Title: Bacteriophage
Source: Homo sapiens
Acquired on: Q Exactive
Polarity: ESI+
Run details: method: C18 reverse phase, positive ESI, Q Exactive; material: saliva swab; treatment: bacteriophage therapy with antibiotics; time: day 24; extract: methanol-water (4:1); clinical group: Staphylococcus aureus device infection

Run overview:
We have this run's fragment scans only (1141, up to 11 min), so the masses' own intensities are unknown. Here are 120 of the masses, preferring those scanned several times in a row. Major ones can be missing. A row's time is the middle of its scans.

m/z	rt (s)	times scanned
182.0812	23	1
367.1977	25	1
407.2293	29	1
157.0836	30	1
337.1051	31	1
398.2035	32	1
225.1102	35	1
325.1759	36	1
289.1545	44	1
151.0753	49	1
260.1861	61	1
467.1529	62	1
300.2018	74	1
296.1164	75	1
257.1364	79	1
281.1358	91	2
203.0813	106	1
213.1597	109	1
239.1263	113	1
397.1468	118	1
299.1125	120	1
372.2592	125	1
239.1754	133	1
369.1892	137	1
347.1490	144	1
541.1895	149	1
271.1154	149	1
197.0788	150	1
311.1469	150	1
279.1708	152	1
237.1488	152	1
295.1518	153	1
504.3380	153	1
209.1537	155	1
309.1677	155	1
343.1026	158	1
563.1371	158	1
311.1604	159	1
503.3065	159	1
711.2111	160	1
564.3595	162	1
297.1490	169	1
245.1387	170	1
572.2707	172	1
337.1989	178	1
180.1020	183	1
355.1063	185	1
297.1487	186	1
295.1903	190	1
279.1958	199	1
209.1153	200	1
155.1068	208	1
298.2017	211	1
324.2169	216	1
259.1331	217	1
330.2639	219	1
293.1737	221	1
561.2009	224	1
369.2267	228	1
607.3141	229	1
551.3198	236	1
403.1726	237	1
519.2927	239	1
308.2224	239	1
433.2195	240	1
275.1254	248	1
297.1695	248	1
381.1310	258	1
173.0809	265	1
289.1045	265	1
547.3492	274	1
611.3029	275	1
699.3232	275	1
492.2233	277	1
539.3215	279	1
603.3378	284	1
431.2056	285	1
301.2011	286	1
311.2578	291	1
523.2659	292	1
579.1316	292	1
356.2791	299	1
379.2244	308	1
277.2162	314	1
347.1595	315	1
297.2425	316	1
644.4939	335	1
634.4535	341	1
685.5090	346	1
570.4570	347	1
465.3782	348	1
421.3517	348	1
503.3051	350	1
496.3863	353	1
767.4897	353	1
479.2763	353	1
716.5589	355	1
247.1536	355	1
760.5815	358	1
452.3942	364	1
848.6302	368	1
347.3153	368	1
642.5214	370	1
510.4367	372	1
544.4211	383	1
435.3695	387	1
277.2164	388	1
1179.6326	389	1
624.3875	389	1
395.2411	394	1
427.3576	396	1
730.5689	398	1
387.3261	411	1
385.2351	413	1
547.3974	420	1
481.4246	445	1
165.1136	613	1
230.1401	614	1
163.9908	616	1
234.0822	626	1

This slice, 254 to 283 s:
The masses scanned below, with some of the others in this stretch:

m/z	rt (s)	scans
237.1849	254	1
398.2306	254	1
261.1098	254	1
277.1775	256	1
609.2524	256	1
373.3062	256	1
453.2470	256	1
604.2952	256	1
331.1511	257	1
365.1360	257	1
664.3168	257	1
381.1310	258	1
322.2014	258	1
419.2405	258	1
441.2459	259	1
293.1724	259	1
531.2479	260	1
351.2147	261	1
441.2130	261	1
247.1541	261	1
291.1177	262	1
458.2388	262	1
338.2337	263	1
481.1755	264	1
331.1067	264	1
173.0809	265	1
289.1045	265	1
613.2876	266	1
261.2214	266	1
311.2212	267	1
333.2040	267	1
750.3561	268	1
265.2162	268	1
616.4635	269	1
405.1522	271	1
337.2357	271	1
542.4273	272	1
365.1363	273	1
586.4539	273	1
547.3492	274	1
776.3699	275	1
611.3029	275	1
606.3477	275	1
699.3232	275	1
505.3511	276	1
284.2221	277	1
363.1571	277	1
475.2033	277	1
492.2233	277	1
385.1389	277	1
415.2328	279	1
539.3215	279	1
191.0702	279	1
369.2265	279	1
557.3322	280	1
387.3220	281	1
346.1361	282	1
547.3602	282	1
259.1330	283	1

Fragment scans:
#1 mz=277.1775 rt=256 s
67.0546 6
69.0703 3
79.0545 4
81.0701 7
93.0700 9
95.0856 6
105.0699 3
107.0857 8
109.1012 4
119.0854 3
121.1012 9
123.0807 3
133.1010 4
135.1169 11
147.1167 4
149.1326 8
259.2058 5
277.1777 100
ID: Tentative composition C15H26NaO3+. A better scan would help confirm this.
Peaks:
  67.0546 C5H7+
  69.0703 C5H9+
  79.0545 C6H7+
  81.0701 C6H9+
  93.0700 C7H9+
  95.0856 C7H11+
  105.0699 C8H9+
  107.0857 C8H11+
  109.1012 C8H13+
  119.0854 C9H11+
  121.1012 C9H13+
  123.0807 C8H11O+
  133.1010 C10H13+
  135.1169 C10H15+
  147.1167 C11H15+
  149.1326 C11H17+
  277.1777 C15H26NaO3+ (precursor)

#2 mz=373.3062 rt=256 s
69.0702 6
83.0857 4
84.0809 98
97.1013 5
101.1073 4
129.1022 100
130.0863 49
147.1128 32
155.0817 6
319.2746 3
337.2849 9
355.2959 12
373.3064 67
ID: Ion C20H41N2O4+, likely [M+H]+ of C20H40N2O4; structure open.
Ranked candidates for C20H40N2O4 [M+H]+:
  3-hydroxytetradecanoyl lysine, CCCCCCCCCCCC(O)CC(=O)NC(CCCCN)C(=O)O (in silico), p=0.12
  other, p=0.88
Peaks:
  69.0702 C5H9+
  83.0857 C6H11+
  84.0809 C5H10N+
  97.1013 C7H13+
  129.1022 C6H13N2O+
  130.0863 C6H12NO2+
  147.1128 C6H15N2O2+
  155.0817 C7H11N2O2+
  337.2849 C20H37N2O2+
  355.2959 C20H39N2O3+
  373.3064 C20H41N2O4+ (precursor)

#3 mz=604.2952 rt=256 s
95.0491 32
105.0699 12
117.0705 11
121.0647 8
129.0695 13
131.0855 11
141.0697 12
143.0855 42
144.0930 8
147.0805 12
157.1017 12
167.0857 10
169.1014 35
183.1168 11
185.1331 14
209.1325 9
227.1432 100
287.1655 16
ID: Ion C28H46NO13+, likely [M+NH4]+ of C28H42O13; structure open.
Peaks:
  95.0491 C6H7O+
  105.0699 C8H9+
  117.0705 C9H9+
  121.0647 C8H9O+
  129.0695 C10H9+
  131.0855 C10H11+
  141.0697 C11H9+
  143.0855 C11H11+
  147.0805 C10H11O+
  157.1017 C12H13+
  167.0857 C13H11+
  169.1014 C13H13+
  183.1168 C14H15+
  185.1331 C14H17+
  209.1325 C16H17+
  227.1432 C16H19O+
  287.1655 C18H23O3+

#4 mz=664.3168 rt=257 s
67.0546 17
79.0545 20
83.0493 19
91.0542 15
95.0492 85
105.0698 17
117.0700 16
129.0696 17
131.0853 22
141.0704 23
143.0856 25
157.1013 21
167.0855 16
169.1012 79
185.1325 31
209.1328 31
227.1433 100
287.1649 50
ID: Ion C30H50NO15+, likely [M+NH4]+ of C30H46O15; structure open.
Peaks:
  67.0546 C5H7+
  79.0545 C6H7+
  83.0493 C5H7O+
  91.0542 C7H7+
  95.0492 C6H7O+
  105.0698 C8H9+
  117.0700 C9H9+
  129.0696 C10H9+
  131.0853 C10H11+
  141.0704 C11H9+
  143.0856 C11H11+
  157.1013 C12H13+
  167.0855 C13H11+
  169.1012 C13H13+
  185.1325 C14H17+
  209.1328 C16H17+
  227.1433 C16H19O+
  287.1649 C18H23O3+

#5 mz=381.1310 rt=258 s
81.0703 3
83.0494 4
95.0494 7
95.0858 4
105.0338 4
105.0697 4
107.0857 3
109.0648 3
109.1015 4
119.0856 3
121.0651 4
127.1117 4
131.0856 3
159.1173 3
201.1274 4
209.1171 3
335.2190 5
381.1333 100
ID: Tentative composition C20H22NaO6+.
Peaks:
  81.0703 C6H9+
  83.0494 C5H7O+
  95.0494 C6H7O+
  95.0858 C7H11+
  105.0338 C7H5O+
  105.0697 C8H9+
  107.0857 C8H11+
  109.0648 C7H9O+
  109.1015 C8H13+
  119.0856 C9H11+
  121.0651 C8H9O+
  127.1117 C8H15O+
  131.0856 C10H11+
  159.1173 C12H15+
  201.1274 C14H17O+
  209.1171 C12H17O3+
  381.1333 C20H22NaO6+ (precursor)

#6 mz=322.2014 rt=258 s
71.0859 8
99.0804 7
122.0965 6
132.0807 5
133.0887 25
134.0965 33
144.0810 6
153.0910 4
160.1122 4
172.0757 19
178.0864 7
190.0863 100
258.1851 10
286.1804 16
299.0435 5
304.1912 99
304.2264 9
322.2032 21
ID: Ion C18H28NO4+, likely [M+H]+ of C18H27NO4; structure open.
Peaks:
  71.0859 C5H11+
  99.0804 C6H11O+
  122.0965 C8H12N+
  132.0807 C9H10N+
  134.0965 C9H12N+
  144.0810 C10H10N+
  153.0910 C9H13O2+
  160.1122 C11H14N+
  172.0757 C11H10NO+
  178.0864 C10H12NO2+
  190.0863 C11H12NO2+
  258.1851 C17H24NO+
  286.1804 C18H24NO2+
  304.1912 C18H26NO3+
  322.2032 C18H28NO4+ (precursor)

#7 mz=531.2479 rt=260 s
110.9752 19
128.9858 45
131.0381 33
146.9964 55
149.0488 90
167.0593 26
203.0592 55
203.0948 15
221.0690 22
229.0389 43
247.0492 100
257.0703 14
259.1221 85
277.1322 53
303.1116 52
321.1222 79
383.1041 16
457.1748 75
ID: Tentative formulas, best first: C23H39N4O8S+ 0.08.

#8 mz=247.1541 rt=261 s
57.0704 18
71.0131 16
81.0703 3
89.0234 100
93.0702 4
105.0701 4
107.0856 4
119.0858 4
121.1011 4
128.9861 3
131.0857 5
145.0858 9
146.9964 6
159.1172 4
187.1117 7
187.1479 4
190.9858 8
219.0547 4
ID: Tentatively dibutyl (s)-malate, CCCCOC(=O)CC(O)C(=O)OCCCC (C12H22O5, [M+H]+).
Ranked candidates for C12H22O5 [M+H]+:
  dibutyl (s)-malate, CCCCOC(=O)CC(O)C(=O)OCCCC, p=0.53
  other, p=0.47
Peaks:
  57.0704 C4H9+
  71.0131 C3H3O2+
  89.0234 C3H5O3+
  93.0702 C7H9+
  119.0858 C9H11+
  131.0857 C10H11+
  145.0858 C7H13O3+

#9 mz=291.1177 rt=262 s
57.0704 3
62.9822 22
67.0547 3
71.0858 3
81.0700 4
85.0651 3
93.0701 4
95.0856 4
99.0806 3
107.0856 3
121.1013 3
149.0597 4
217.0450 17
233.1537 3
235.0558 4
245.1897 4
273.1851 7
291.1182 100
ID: Comes out with scan 8, and the two masses fit one molecule, C12H22O5, as [M+H]+ there and [M+2Na-H]+ here. Without that clue: Mass differences fit C4H8 to 235.0558. By mass alone: 121.1013 C9H13+, 107.0856 C8H11+, 99.0806 C6H11O+, 95.0856 C7H11+, 93.0701 C7H9+, 85.0651 C5H9O+, 81.0700 C6H9+, 71.0858 C5H11+, 67.0547 C5H7+, 57.0704 C4H9+.

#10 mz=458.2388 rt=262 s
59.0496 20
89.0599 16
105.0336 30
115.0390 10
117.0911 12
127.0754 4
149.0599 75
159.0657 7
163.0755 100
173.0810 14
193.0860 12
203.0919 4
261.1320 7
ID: Ion C22H36NO9+, likely [M+NH4]+ of C22H32O9; structure open.
Peaks:
  59.0496 C3H7O+
  89.0599 C4H9O2+
  105.0336 C7H5O+
  115.0390 C5H7O3+
  117.0911 C6H13O2+
  127.0754 C7H11O2+
  149.0599 C9H9O2+
  159.0657 C7H11O4+
  163.0755 C10H11O2+
  173.0810 C8H13O4+
  193.0860 C11H13O3+

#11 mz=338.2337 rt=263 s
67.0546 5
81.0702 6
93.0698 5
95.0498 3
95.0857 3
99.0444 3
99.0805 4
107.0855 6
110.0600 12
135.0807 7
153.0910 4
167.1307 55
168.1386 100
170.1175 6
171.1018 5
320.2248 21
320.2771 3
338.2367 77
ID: Tentative formulas, best first: C19H32NO4+ 0.86. Top candidate: [M+H]+ of C19H31NO4. If C19H32NO4+: peaks explained: 171.1018 C9H15O3+, 170.1175 C9H16NO2+, 168.1386 C10H18NO+, 135.0807 C9H11O+, 110.0600 C6H8NO+, 107.0855 C8H11+, 93.0698 C7H9+, 81.0702 C6H9+, 67.0546 C5H7+.

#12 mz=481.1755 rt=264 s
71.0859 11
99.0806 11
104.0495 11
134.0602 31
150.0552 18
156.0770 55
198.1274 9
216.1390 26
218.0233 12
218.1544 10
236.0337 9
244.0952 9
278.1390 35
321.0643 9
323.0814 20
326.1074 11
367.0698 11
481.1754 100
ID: Ion C21H29N4O7S+, likely [M+H]+ of C21H28N4O7S; structure open.
Peaks:
  71.0859 C5H11+
  99.0806 C6H11O+
  104.0495 C7H6N+
  134.0602 C8H8NO+
  150.0552 C8H8NO2+
  156.0770 C6H10N3O2+
  198.1274 C14H16N+
  216.1390 C14H18NO+
  218.1544 C14H20NO+
  278.1390 C15H20NO4+
  321.0643 C13H13N4O4S+
  323.0814 C13H15N4O4S+
  326.1074 C18H18N2O2S+•
  367.0698 C14H15N4O6S+
  481.1754 C21H29N4O7S+ (precursor)

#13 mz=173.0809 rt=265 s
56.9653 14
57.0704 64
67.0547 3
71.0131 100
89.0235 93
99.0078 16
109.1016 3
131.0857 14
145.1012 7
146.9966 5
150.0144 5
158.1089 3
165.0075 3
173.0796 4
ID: Ion formula C8H13O4+; adduct and structure open.
Peaks:
  57.0704 C4H9+
  71.0131 C3H3O2+
  89.0235 C3H5O3+
  99.0078 C4H3O3+
  173.0796 C8H13O4+ (precursor)

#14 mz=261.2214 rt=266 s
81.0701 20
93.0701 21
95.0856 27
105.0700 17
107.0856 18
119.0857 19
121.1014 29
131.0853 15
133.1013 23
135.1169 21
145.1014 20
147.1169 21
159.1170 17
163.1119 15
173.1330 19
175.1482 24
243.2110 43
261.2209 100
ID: Ion formula C18H29O+; adduct and structure open.
Peaks:
  81.0701 C6H9+
  93.0701 C7H9+
  95.0856 C7H11+
  105.0700 C8H9+
  107.0856 C8H11+
  119.0857 C9H11+
  121.1014 C9H13+
  131.0853 C10H11+
  133.1013 C10H13+
  135.1169 C10H15+
  145.1014 C11H13+
  147.1169 C11H15+
  159.1170 C12H15+
  163.1119 C11H15O+
  173.1330 C13H17+
  175.1482 C13H19+
  243.2110 C18H27+
  261.2209 C18H29O+ (precursor)

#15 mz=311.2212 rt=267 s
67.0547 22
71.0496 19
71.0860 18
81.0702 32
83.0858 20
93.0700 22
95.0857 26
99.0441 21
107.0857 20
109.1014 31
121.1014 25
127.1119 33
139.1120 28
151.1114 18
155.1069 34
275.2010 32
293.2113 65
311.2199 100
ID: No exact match. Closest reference: FA 18:3;O ([M+H]+ 295.2268), shifted by +15.9949 (+O). Likely C18H30O4, observed as [M+H]+. The formula is firmer than the structure.
Peaks:
  67.0547 C5H7+
  71.0496 C4H7O+
  71.0860 C5H11+
  81.0702 C6H9+
  83.0858 C6H11+
  93.0700 C7H9+
  95.0857 C7H11+
  99.0441 C5H7O2+
  107.0857 C8H11+
  109.1014 C8H13+
  121.1014 C9H13+
  139.1120 C9H15O+
  151.1114 C10H15O+
  293.2113 C18H29O3+
  311.2199 C18H31O4+ (precursor)

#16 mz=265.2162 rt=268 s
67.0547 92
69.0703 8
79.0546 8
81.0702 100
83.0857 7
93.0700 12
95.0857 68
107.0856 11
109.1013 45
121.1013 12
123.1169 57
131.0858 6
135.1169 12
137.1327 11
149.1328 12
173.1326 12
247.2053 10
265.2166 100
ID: Ion formula C17H29O2+; adduct and structure open.
Peaks:
  67.0547 C5H7+
  69.0703 C5H9+
  79.0546 C6H7+
  81.0702 C6H9+
  83.0857 C6H11+
  93.0700 C7H9+
  95.0857 C7H11+
  107.0856 C8H11+
  109.1013 C8H13+
  121.1013 C9H13+
  123.1169 C9H15+
  131.0858 C10H11+
  135.1169 C10H15+
  137.1327 C10H17+
  149.1328 C11H17+
  247.2053 C17H27O+
  265.2166 C17H29O2+ (precursor)

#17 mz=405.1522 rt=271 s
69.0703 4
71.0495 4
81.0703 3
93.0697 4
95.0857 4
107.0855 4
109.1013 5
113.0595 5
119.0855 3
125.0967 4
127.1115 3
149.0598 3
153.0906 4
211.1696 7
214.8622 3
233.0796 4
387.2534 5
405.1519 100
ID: Tentative composition C19H26NaO8+.
Peaks:
  69.0703 C5H9+
  71.0495 C4H7O+
  81.0703 C6H9+
  93.0697 C7H9+
  95.0857 C7H11+
  107.0855 C8H11+
  109.1013 C8H13+
  113.0595 C6H9O2+
  119.0855 C9H11+
  125.0967 C8H13O+
  127.1115 C8H15O+
  149.0598 C9H9O2+
  153.0906 C9H13O2+
  211.1696 C13H23O2+
  233.0796 C11H14NaO4+
  405.1519 C19H26NaO8+ (precursor)

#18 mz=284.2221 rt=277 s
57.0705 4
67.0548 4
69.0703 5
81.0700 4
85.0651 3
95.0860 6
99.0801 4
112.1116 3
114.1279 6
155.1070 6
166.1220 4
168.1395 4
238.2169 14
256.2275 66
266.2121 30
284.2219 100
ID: Ion formula C16H30NO3+; adduct and structure open.
Peaks:
  57.0705 C4H9+
  67.0548 C5H7+
  69.0703 C5H9+
  81.0700 C6H9+
  85.0651 C5H9O+
  95.0860 C7H11+
  99.0801 C6H11O+
  112.1116 C7H14N+
  114.1279 C7H16N+
  155.1070 C9H15O2+
  166.1220 C10H16NO+
  238.2169 C15H28NO+
  256.2275 C15H30NO2+
  266.2121 C16H28NO2+
  284.2219 C16H30NO3+ (precursor)

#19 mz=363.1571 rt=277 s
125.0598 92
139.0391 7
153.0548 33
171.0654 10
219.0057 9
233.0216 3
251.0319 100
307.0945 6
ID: Ion C16H28O7P+, likely [M+H]+ of C16H27O7P; structure open.
Peaks:
  125.0598 C7H9O2+
  139.0391 C7H7O3+
  153.0548 C8H9O3+
  171.0654 C8H11O4+
  219.0057 C7H8O6P+
  251.0319 C8H12O7P+
  307.0945 C12H20O7P+

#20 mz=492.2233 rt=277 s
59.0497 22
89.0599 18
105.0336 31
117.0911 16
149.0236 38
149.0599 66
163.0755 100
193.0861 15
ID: Ion C25H34NO9+, likely [M+NH4]+ of C25H30O9; structure open.
Peaks:
  59.0497 C3H7O+
  89.0599 C4H9O2+
  105.0336 C7H5O+
  117.0911 C6H13O2+
  149.0236 C8H5O3+
  149.0599 C9H9O2+
  163.0755 C10H11O2+
  193.0861 C11H13O3+

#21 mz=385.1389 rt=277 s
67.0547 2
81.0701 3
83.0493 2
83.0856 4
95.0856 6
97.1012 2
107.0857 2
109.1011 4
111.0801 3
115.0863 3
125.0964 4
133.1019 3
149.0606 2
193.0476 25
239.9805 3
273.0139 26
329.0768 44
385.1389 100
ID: Appears at about the same time as scan 19, and the two masses fit one molecule, C16H27O7P, as [M+H]+ there and [M+Na]+ here. The ion is then C16H27NaO7P+.
Ranked candidates for C16H27O7P [M+Na]+:
  CCCCOP(=O)(OCCCC)Oc1cc(OC)c(O)c(OC)c1 (in silico), p=0.12
  CCCCOP(=O)(OCCCC)Oc1cc(O)c(OC)c(OC)c1 (in silico), p=0.04
  other, p=0.84
Peaks:
  67.0547 C5H7+
  81.0701 C6H9+
  83.0493 C5H7O+
  83.0856 C6H11+
  95.0856 C7H11+
  97.1012 C7H13+
  107.0857 C8H11+
  109.1011 C8H13+
  111.0801 C7H11O+
  125.0964 C8H13O+
  133.1019 C10H13+
  149.0606 C9H9O2+
  193.0476 C8H10NaO4+
  273.0139 C8H11NaO7P+
  329.0768 C12H19NaO7P+
  385.1389 C16H27NaO7P+ (precursor)

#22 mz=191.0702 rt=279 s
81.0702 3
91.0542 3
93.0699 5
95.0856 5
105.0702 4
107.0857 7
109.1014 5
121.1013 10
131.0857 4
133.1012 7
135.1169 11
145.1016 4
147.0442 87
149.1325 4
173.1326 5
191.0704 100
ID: Ion formula C11H11O3+; adduct and structure open.
Peaks:
  93.0699 C7H9+
  105.0702 C8H9+
  107.0857 C8H11+
  147.0442 C9H7O2+
  191.0704 C11H11O3+ (precursor)

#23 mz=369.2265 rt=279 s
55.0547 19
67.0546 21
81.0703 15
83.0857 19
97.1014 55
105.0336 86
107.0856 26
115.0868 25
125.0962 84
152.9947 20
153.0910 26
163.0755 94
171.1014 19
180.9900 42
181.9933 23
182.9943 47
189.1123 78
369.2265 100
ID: By mass alone: 125.0962 C8H13O+, 115.0868 C5H11N2O+, 107.0856 C8H11+, 97.1014 C7H13+, 83.0857 C6H11+, 81.0703 C6H9+, 67.0546 C5H7+, 55.0547 C4H7+.

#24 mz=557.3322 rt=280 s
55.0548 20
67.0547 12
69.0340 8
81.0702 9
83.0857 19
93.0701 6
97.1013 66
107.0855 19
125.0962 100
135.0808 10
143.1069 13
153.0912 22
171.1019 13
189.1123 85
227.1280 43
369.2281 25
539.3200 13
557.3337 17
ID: Ion formula C29H49O10+; adduct and structure open.
Peaks:
  55.0548 C4H7+
  67.0547 C5H7+
  69.0340 C4H5O+
  81.0702 C6H9+
  83.0857 C6H11+
  93.0701 C7H9+
  97.1013 C7H13+
  107.0855 C8H11+
  125.0962 C8H13O+
  135.0808 C9H11O+
  143.1069 C8H15O2+
  153.0912 C9H13O2+
  171.1019 C9H15O3+
  189.1123 C9H17O4+
  227.1280 C12H19O4+
  369.2281 C20H33O6+
  539.3200 C29H47O9+
  557.3337 C29H49O10+ (precursor)

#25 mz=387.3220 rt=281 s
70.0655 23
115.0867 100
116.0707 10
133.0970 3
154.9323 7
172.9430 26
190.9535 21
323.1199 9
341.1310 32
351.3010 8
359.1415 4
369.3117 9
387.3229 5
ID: Tentatively 3-hydroxyhexadecanoyl ornithine, CCCCCCCCCCCCCC(O)CC(=O)NC(CCCN)C(=O)O or a related isomer (C21H42N2O4, [M+H]+).
Ranked candidates for C21H42N2O4 [M+H]+:
  3-hydroxyhexadecanoyl ornithine, CCCCCCCCCCCCCC(O)CC(=O)NC(CCCN)C(=O)O, p=0.19
  other, p=0.81
Peaks:
  70.0655 C4H8N+
  115.0867 C5H11N2O+
  116.0707 C5H10NO2+
  351.3010 C21H39N2O2+
  369.3117 C21H41N2O3+
  387.3229 C21H43N2O4+ (precursor)

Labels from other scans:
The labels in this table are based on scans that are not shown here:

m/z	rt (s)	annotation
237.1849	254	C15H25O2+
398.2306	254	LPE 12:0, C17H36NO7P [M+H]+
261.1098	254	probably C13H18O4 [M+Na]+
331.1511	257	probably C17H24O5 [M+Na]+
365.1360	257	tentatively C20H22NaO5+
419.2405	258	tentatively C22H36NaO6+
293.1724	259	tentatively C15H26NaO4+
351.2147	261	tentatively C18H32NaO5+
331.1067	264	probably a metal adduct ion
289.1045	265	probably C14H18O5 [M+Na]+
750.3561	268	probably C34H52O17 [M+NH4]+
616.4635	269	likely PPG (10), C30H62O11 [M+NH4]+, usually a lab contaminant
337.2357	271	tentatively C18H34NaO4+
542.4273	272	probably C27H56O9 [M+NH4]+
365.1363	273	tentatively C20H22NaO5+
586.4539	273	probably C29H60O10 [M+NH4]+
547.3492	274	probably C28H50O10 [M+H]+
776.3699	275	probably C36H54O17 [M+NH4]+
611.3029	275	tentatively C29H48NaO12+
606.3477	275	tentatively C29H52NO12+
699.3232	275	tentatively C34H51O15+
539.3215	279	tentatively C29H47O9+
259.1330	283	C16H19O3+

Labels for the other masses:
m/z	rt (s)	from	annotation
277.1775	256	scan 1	tentatively C15H26NaO3+
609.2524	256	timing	probably [M+Na]+ of the molecule that gives 604.2952 (C28H42O13)
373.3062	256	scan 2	probably C20H40N2O4 [M+H]+
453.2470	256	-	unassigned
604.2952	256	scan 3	probably C28H42O13 [M+NH4]+
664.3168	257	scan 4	probably C30H46O15 [M+NH4]+
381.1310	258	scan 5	tentatively C20H22NaO6+
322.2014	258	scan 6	probably C18H27NO4 [M+H]+
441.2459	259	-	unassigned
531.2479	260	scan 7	unassigned
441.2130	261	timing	probably [M+H]+ of the molecule that gives 458.2388 (C22H32O9)
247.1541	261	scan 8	tentatively dibutyl (s)-malate, C12H22O5 [M+H]+, usually a lab contaminant
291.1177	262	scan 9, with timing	probably [M+2Na-H]+ of the molecule that gives 247.1541 (tentatively dibutyl (s)-malate), usually a lab contaminant
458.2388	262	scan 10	probably C22H32O9 [M+NH4]+
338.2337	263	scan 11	unassigned
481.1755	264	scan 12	probably C21H28N4O7S [M+H]+
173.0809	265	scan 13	C8H13O4+
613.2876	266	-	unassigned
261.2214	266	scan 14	C18H29O+
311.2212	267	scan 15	probably C18H30O4 [M+H]+
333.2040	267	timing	probably [M+Na]+ of the molecule that gives 311.2212 (C18H30O4)
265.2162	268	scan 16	C17H29O2+
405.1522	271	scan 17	tentatively C19H26NaO8+
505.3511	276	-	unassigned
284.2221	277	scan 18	C16H30NO3+
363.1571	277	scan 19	probably C16H27O7P [M+H]+
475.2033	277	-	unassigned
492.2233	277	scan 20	probably C25H30O9 [M+NH4]+
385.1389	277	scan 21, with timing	probably [M+Na]+ of the molecule that gives 363.1571 (C16H27O7P)
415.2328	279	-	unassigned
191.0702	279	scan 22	C11H11O3+
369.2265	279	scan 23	unassigned
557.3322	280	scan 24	C29H49O10+
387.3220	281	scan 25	tentatively 3-hydroxyhexadecanoyl ornithine or an isomer, C21H42N2O4 [M+H]+
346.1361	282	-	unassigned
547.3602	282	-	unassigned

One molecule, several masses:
- At 256 s, 2 masses probably come from one molecule, C28H42O13: 604.2952 [M+NH4]+ and 609.2524 [M+Na]+.
- At 261 s, 2 masses probably come from one molecule, tentatively dibutyl (s)-malate (C12H22O5), usually a lab contaminant: 247.1541 [M+H]+ and 291.1177 [M+2Na-H]+.
- At 262 s, 2 masses probably come from one molecule, C22H32O9: 458.2388 [M+NH4]+ and 441.2130 [M+H]+.
- At 267 s, 2 masses probably come from one molecule, C18H30O4: 311.2212 [M+H]+ and 333.2040 [M+Na]+.
- At 277 s, 2 masses probably come from one molecule, C16H27O7P: 363.1571 [M+H]+ and 385.1389 [M+Na]+.